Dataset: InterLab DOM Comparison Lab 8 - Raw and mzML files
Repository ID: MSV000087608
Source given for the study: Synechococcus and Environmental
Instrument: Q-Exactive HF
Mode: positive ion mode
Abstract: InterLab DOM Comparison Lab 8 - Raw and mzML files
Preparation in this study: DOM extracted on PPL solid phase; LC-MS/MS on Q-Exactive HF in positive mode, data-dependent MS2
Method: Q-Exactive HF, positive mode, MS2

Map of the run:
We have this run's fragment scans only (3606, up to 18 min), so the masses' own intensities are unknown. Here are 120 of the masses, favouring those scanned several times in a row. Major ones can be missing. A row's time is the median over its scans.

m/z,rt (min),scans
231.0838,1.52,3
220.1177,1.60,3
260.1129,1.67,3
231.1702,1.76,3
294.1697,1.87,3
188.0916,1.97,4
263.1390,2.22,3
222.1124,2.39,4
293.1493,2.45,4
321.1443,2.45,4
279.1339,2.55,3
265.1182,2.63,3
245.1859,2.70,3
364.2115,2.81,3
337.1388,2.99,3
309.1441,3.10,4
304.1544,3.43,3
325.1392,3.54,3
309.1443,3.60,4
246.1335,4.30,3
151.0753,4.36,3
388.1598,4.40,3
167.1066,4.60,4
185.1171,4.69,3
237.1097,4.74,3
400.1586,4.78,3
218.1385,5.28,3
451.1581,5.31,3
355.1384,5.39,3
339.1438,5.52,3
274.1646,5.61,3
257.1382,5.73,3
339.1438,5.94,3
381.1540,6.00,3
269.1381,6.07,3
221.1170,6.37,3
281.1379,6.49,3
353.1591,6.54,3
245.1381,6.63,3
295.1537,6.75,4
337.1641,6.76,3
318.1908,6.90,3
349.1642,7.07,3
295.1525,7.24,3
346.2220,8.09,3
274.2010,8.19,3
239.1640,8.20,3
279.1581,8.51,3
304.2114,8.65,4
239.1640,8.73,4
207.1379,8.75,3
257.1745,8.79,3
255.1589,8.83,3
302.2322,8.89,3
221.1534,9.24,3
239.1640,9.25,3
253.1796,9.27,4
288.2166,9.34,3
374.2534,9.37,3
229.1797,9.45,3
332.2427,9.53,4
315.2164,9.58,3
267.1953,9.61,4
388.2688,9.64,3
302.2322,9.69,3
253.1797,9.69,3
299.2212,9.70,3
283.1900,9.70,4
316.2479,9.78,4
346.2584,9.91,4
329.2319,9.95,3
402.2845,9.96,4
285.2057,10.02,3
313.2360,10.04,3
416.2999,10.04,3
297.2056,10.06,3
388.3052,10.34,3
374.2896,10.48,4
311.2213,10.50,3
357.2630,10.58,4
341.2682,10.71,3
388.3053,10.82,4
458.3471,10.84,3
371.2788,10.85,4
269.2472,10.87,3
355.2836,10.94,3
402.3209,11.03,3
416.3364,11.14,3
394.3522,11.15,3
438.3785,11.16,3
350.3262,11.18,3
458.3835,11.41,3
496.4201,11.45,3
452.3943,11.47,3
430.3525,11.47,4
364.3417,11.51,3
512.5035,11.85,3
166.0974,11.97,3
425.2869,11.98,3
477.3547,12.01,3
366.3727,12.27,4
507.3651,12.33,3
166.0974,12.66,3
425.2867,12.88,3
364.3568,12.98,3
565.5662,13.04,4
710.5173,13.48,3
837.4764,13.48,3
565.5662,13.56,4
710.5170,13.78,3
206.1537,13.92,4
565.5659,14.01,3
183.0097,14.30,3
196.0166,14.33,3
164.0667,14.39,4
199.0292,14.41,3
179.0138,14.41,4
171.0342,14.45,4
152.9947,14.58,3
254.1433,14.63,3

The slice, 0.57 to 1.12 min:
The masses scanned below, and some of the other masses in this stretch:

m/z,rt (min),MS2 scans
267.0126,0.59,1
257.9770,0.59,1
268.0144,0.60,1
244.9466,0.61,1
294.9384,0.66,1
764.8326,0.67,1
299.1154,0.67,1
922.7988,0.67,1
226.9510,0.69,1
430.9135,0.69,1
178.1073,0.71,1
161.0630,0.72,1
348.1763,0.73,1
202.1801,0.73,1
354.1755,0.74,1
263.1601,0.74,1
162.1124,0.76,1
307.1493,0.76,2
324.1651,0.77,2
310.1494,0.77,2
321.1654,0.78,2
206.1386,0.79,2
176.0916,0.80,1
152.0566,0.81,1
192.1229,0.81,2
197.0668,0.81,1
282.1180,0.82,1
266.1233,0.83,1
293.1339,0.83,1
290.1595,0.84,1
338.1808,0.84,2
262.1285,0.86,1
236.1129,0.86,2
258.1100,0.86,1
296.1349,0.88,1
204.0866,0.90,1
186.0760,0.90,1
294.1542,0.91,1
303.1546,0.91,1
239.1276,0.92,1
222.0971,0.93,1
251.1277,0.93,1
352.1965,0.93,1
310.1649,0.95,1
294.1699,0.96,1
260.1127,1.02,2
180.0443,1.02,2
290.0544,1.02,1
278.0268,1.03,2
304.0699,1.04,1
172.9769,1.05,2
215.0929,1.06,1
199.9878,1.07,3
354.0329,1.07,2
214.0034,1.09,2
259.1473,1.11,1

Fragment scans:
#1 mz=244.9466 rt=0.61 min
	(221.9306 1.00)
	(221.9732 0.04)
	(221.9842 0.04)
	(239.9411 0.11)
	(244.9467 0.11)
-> Likely inorganic or metal-containing ion. (p = 0.80)

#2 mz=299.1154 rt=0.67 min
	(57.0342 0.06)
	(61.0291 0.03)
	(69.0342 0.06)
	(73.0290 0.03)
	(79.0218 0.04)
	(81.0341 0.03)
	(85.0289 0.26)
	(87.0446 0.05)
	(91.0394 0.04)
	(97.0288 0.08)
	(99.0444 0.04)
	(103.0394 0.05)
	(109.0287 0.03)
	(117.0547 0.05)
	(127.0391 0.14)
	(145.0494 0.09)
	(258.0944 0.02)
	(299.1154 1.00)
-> Ranked ion formulas (unconfirmed): C11H23O7S+, score 0.65. The first would be C11H22O7S as [M+H]+. If C11H23O7S+: fragment formulas: 145.0494 C6H9O4+, 127.0391 C6H7O3+, 117.0547 C5H9O3+, 109.0287 C6H5O2+, 103.0394 C4H7O3+, 99.0444 C5H7O2+, 97.0288 C5H5O2+, 91.0394 C3H7O3+, 87.0446 C4H7O2+, 85.0289 C4H5O2+, 81.0341 C5H5O+, 79.0218 C2H7OS+, 73.0290 C3H5O2+, 69.0342 C4H5O+, 61.0291 C2H5O2+, 57.0342 C3H5O+. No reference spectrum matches.

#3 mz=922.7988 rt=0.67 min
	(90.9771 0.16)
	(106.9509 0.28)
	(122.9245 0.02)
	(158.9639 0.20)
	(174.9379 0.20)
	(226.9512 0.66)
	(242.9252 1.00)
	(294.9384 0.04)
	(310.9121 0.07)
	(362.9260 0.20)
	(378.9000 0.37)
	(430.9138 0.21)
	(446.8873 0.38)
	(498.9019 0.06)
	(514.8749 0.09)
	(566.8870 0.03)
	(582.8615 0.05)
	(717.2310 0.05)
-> Probably not a sample metabolite as such: salt cluster ion, C13H9O22F6Na11K+. (p = 0.90)

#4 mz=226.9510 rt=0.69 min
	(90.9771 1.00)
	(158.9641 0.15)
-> Likely salt cluster ion. (p = 0.97)

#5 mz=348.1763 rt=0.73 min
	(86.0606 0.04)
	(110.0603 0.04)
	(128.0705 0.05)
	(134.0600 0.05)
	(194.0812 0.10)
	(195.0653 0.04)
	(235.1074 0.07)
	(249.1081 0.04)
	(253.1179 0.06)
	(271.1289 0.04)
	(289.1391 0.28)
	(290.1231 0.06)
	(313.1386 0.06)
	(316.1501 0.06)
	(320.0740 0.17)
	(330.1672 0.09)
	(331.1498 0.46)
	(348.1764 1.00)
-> Best ion formula, uncertain: C14H26N3O7+. (p = 0.52).
Annotated peaks: 348.1764 = C14H26N3O7+ precursor | 331.1498 = C14H23N2O7+ | 330.1672 = C14H24N3O6+ | 316.1501 = C13H22N3O6+ | 290.1231 = C12H20NO7+ | 289.1391 = C12H21N2O6+ | 271.1289 = C12H19N2O5+ | 253.1179 = C12H17N2O4+ | 249.1081 = C9H17N2O6+ | 235.1074 = C12H15N2O3+ | 134.0600 = C8H8NO+ | 128.0705 = C6H10NO2+ | 110.0603 = C6H8NO+ | 86.0606 = C4H8NO+

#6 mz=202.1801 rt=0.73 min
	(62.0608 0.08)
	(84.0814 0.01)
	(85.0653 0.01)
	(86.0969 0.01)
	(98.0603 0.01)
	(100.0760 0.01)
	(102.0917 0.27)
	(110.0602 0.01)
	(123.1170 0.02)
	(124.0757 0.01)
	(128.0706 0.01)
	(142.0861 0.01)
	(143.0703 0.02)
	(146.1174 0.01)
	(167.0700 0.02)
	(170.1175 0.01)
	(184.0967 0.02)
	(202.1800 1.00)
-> [M+H]+ of C11H23NO2, probably 4-Hydroxy-1-(2-hydroxyethyl)-2,2,6,6-tetramethylpiperidine, CC1(C)CC(O)CC(C)(C)N1CCO. (p = 0.75). Likely class: Piperidines.
Possible structures for C11H23NO2 [M+H]+ (probability): 4-Hydroxy-1-(2-hydroxyethyl)-2,2,6,6-tetramethylpiperidine, CC1(C)CC(O)CC(C)(C)N1CCO, p=75% | 1-(2-hydroxyethyl)-2,2,5,6-tetramethylpiperidin-4-ol, CC1C(O)CC(C)(C)N(CCO)C1C, p=4% | 1-(2-hydroxyethyl)-2,2,5,5-tetramethylpiperidin-4-ol, CC1(C)CN(CCO)C(C)(C)CC1O, p=4% | something else, p=17%
Annotated peaks: 202.1800 = C11H24NO2+ precursor | 146.1174 = C7H16NO2+ | 123.1170 = C9H15+ | 102.0917 = C5H12NO+ | 85.0653 = C5H9O+ | 84.0814 = C5H10N+ tetrahydropyridinium (piperidine type) | 62.0608 = C2H8NO+

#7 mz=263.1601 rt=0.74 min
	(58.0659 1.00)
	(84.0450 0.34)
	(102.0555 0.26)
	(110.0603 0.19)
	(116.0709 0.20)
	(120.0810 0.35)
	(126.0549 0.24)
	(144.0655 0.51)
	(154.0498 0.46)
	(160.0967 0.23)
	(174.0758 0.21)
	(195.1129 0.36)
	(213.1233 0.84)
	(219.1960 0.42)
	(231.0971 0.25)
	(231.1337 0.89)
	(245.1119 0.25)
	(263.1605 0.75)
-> Likely formula C11H22N2O5 ([M+H]+, ion C11H23N2O5+). (p = 0.80).
Annotated peaks: 263.1605 = C11H23N2O5+ precursor | 231.1337 = C10H19N2O4+ | 213.1233 = C10H17N2O3+ | 195.1129 = C10H15N2O2+ | 174.0758 = C7H12NO4+ | 160.0967 = C7H14NO3+ | 144.0655 = C6H10NO3+ | 126.0549 = C6H8NO2+ | 120.0810 = C8H10N+ | 116.0709 = C5H10NO2+ | 110.0603 = C6H8NO+ | 102.0555 = C4H8NO2+ | 84.0450 = C4H6NO+ | 58.0659 = C3H8N+

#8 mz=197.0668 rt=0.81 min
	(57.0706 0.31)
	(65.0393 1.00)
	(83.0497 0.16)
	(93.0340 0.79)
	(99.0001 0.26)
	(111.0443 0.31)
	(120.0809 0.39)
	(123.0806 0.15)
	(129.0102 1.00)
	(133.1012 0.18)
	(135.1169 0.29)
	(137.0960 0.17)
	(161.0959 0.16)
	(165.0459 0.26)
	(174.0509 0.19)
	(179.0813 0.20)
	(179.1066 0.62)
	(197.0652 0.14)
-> Fragments with one fitting formula: 123.0806 C8H11O+, 120.0809 C8H10N+. Commonly read as 120.0809 (phenylalanine immonium), though other structures fit. Formula: undetermined. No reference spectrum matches.

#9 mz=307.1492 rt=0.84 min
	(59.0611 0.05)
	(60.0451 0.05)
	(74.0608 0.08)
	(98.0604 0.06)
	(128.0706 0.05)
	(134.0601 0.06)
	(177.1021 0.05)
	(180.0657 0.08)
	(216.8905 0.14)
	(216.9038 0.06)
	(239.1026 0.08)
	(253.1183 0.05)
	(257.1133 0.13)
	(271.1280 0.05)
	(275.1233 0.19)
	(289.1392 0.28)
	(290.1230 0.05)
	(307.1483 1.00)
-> Neutral losses: H2O to 289.1392, CH4O to 275.1233, 2 H2O to 271.1280, 3 H2O to 253.1183. Fragments with one fitting formula: 128.0706 C6H10NO2+, 98.0604 C5H8NO+. Formula: undetermined. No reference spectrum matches.

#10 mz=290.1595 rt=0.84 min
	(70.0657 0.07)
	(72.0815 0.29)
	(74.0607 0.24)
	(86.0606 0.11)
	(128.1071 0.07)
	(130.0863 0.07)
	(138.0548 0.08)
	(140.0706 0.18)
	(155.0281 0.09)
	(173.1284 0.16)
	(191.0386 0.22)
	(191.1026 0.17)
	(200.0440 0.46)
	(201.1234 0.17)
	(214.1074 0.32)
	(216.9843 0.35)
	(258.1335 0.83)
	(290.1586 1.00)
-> Best ion formula, uncertain: C13H24NO6+. (p = 0.57).
Annotated peaks: 290.1586 = C13H24NO6+ precursor | 258.1335 = C12H20NO5+ | 214.1074 = C10H16NO4+ | 140.0706 = C7H10NO2+ | 138.0548 = C7H8NO2+ | 130.0863 = C6H12NO2+ | 128.1071 = C7H14NO+ | 86.0606 = C4H8NO+ | 74.0607 = C3H8NO+ | 72.0815 = C4H10N+ | 70.0657 = C4H8N+

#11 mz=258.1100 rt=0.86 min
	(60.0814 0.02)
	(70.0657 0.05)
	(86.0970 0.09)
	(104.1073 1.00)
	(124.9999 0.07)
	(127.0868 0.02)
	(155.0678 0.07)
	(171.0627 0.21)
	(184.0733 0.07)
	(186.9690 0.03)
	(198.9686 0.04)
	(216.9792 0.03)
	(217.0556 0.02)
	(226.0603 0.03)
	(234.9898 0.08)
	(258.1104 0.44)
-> Ion formula C8H21NO6P+; adduct and structure open. (p = 0.93). Likely class: Glycerophospholipids. This scan alone may not settle the call.
Annotated peaks: 258.1104 = C8H21NO6P+ precursor | 184.0733 = C5H15NO4P+ | 124.9999 = C2H6O4P+ | 104.1073 = C5H14NO+ | 86.0970 = C5H12N+ | 70.0657 = C4H8N+

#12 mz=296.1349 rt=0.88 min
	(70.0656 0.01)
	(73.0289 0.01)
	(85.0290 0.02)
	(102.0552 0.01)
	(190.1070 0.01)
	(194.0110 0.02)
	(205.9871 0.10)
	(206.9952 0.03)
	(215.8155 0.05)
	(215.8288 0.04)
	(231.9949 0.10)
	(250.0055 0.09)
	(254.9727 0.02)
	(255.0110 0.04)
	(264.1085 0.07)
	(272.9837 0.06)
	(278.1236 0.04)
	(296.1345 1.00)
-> Neutral losses: CH4O to 264.1085. Fragments with one fitting formula: 102.0552 C4H8NO2+, 85.0290 C4H5O2+, 73.0289 C3H5O2+, 70.0656 C4H8N+. Formula: undetermined. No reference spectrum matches.

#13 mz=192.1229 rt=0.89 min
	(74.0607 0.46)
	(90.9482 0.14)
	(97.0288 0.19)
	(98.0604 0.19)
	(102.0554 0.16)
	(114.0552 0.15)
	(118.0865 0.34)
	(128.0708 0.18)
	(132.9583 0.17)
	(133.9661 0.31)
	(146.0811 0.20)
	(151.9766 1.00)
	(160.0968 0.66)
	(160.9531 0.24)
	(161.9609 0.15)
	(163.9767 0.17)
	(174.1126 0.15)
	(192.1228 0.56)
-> Ion formula C8H18NO4+; adduct and structure open. (p = 0.99).
Annotated peaks: 192.1228 = C8H18NO4+ precursor | 174.1126 = C8H16NO3+ | 160.0968 = C7H14NO3+ | 146.0811 = C6H12NO3+ | 128.0708 = C6H10NO2+ | 118.0865 = C5H12NO2+ | 114.0552 = C5H8NO2+ | 102.0554 = C4H8NO2+ | 98.0604 = C5H8NO+ | 97.0288 = C5H5O2+ | 74.0607 = C3H8NO+

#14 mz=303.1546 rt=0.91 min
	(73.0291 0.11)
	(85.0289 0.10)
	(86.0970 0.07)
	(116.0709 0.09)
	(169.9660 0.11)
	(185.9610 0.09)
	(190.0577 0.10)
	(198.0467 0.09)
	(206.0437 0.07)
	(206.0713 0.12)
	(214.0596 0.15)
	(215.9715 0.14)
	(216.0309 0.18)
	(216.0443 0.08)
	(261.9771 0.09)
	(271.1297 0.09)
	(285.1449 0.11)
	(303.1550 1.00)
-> Best ion formula, uncertain: C13H23N2O6+. This ion alone may not settle the call. (p = 0.70).
Annotated peaks: 303.1550 = C13H23N2O6+ precursor | 285.1449 = C13H21N2O5+ | 271.1297 = C12H19N2O5+ | 214.0596 = C8H10N2O5+• | 116.0709 = C5H10NO2+ | 86.0970 = C5H12N+ | 85.0289 = C4H5O2+ | 73.0291 = C3H5O2+

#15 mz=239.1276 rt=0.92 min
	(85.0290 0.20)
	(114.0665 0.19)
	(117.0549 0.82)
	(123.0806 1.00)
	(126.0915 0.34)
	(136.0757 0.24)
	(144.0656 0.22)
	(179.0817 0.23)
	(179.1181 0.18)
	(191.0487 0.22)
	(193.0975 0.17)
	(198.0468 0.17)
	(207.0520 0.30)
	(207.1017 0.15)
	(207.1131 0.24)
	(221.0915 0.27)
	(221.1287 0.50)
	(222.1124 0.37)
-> Neutral losses: CH4O to 207.1017. Fragments with one fitting formula: 123.0806 C8H11O+, 117.0549 C5H9O3+, 85.0290 C4H5O2+. Formula: undetermined. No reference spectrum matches.

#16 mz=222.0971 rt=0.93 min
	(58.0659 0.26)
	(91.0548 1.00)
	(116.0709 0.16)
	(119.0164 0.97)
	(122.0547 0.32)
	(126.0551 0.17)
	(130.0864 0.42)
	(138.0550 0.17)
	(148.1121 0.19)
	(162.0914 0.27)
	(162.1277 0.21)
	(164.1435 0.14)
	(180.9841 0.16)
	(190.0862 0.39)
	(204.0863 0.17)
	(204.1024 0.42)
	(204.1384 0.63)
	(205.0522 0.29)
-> Likely formula C8H15NO6 ([M+H]+, ion C8H16NO6+).

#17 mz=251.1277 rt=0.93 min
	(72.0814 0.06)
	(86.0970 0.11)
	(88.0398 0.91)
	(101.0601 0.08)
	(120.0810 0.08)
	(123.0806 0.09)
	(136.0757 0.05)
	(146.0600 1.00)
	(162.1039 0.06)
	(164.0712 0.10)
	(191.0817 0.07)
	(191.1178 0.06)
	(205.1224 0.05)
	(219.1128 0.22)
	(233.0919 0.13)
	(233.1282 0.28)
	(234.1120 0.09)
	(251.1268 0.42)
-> Fragments with one fitting formula: 123.0806 C8H11O+, 120.0810 C8H10N+, 101.0601 C5H9O2+, 88.0398 C3H6NO2+, 86.0970 C5H12N+, 72.0814 C4H10N+. Formula: undetermined. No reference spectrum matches.

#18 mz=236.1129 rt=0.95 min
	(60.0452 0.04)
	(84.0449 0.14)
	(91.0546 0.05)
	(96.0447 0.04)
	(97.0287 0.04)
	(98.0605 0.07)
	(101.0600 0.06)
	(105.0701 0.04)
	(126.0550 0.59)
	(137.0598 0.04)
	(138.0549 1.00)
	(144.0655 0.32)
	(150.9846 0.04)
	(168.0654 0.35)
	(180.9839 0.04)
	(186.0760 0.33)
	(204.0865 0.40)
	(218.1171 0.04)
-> Likely Methyl 2-acetamido-2-deoxy-glucopyranoside, COC1OC(CO)C(O)C(O)C1NC(C)=O or a close isomer (C9H17NO6, [M+H]+). (p = 0.76).
Annotated peaks: 204.0865 = C8H14NO5+ | 186.0760 = C8H12NO4+ | 168.0654 = C8H10NO3+ | 144.0655 = C6H10NO3+ | 138.0549 = C7H8NO2+ | 137.0598 = C8H9O2+ | 126.0550 = C6H8NO2+ | 105.0701 = C8H9+ | 101.0600 = C5H9O2+ | 98.0605 = C5H8NO+ | 91.0546 = C7H7+ | 84.0449 = C4H6NO+ | 60.0452 = C2H6NO+

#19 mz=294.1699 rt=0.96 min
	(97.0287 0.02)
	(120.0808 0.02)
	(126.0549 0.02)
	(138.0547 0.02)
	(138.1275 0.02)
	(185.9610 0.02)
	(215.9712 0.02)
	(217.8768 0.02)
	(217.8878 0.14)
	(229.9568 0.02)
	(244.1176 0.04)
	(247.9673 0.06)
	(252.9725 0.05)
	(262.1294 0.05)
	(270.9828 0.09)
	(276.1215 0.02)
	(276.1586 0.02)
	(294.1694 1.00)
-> Best ion formula, uncertain: C16H24NO4+.

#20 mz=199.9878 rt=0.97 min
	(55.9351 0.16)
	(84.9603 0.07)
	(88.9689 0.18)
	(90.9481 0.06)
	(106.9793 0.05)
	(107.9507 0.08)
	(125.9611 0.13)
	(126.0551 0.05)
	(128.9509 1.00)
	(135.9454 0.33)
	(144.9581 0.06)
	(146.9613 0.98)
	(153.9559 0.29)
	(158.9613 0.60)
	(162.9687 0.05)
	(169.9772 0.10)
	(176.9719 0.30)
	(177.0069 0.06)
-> Likely inorganic or metal-containing ion. (p = 0.80)

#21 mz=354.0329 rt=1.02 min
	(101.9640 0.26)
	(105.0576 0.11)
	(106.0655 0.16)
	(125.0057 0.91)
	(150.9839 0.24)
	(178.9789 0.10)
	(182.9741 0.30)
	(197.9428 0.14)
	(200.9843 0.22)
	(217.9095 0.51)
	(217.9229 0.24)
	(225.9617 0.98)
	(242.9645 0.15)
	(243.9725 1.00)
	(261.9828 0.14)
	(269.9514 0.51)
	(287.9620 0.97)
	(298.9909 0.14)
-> Likely inorganic or metal-containing ion. (p = 0.80)

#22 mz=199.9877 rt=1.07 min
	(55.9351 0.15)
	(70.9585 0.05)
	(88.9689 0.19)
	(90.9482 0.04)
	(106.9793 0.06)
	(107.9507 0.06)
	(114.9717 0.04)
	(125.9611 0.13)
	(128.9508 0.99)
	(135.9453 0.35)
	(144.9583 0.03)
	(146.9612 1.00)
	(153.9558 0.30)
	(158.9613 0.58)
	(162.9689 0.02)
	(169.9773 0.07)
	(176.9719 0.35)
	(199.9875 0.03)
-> Likely inorganic or metal-containing ion. (p = 0.80)

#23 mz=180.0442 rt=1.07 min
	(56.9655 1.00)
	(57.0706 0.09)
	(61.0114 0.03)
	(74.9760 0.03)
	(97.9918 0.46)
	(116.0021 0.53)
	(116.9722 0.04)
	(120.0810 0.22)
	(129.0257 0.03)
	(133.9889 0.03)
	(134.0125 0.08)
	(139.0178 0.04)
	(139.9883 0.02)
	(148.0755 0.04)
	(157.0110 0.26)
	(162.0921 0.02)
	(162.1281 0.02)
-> Probably not a sample metabolite as such: calcium adduct ion, CaC6H10N3O+. (p = 0.77)

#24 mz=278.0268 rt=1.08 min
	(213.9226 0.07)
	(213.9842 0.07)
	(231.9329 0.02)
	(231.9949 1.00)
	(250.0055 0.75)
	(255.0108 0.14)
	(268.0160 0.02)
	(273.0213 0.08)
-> Likely metal adduct ion. (p = 0.59)

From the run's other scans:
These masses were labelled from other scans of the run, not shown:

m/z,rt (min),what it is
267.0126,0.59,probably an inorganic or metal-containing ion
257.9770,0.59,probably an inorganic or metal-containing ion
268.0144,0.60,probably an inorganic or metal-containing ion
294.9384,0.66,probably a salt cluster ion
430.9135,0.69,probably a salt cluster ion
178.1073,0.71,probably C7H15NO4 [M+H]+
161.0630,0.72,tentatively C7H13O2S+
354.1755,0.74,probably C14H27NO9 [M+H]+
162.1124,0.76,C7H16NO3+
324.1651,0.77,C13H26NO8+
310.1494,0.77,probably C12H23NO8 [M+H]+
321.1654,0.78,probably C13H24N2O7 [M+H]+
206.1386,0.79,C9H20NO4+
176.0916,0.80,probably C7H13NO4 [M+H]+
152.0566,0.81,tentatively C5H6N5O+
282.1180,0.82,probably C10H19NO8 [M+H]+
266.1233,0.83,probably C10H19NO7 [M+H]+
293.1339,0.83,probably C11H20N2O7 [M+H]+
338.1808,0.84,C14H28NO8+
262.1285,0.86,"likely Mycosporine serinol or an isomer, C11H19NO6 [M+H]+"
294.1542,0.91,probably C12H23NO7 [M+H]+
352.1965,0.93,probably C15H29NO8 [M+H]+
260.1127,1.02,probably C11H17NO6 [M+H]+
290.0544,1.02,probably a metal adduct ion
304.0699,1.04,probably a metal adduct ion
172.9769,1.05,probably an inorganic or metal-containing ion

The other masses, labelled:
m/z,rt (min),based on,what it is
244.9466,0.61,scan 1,probably an inorganic or metal-containing ion
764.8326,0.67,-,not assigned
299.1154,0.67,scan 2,not assigned
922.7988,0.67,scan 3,probably a salt cluster ion
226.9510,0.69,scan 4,probably a salt cluster ion
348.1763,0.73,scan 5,tentatively C14H26N3O7+
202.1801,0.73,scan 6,"likely 4-Hydroxy-1-(2-hydroxyethyl)-2,2,6,6-tetramethylpiperidine, C11H23NO2 [M+H]+, usually a lab contaminant"
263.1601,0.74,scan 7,probably C11H22N2O5 [M+H]+
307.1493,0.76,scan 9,not assigned
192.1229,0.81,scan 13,C8H18NO4+
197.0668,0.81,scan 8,not assigned
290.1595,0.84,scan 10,tentatively C13H24NO6+
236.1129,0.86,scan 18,"likely Methyl 2-acetamido-2-deoxy-glucopyranoside or an isomer, C9H17NO6 [M+H]+"
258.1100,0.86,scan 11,probably C8H21NO6P+
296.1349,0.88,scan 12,not assigned
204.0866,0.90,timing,probably [M+H-H2O]+ of the molecule that gives 222.0971 (C8H15NO6)
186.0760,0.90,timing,probably [M+H-2H2O]+ of the molecule that gives 222.0971 (C8H15NO6)
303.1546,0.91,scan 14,tentatively C13H23N2O6+
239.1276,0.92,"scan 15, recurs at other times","not assigned (perhaps background, or a peak's tail)"
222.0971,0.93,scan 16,probably C8H15NO6 [M+H]+
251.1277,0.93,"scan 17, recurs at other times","not assigned (perhaps background, or a peak's tail)"
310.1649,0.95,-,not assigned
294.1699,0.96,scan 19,tentatively C16H24NO4+
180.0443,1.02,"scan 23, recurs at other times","probably a calcium adduct ion (perhaps background, or a peak's tail)"
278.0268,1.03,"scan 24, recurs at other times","probably a metal adduct ion (perhaps background, or a peak's tail)"
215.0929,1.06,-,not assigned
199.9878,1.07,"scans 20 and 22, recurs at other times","probably an inorganic or metal-containing ion (perhaps background, or a peak's tail)"
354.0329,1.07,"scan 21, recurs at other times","probably an inorganic or metal-containing ion (perhaps background, or a peak's tail)"
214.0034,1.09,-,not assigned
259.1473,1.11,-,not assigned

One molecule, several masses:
- At 0.93 min, 3 masses probably come from one molecule, C8H15NO6: 222.0971 [M+H]+, 204.0866 [M+H-H2O]+ and 186.0760 [M+H-2H2O]+.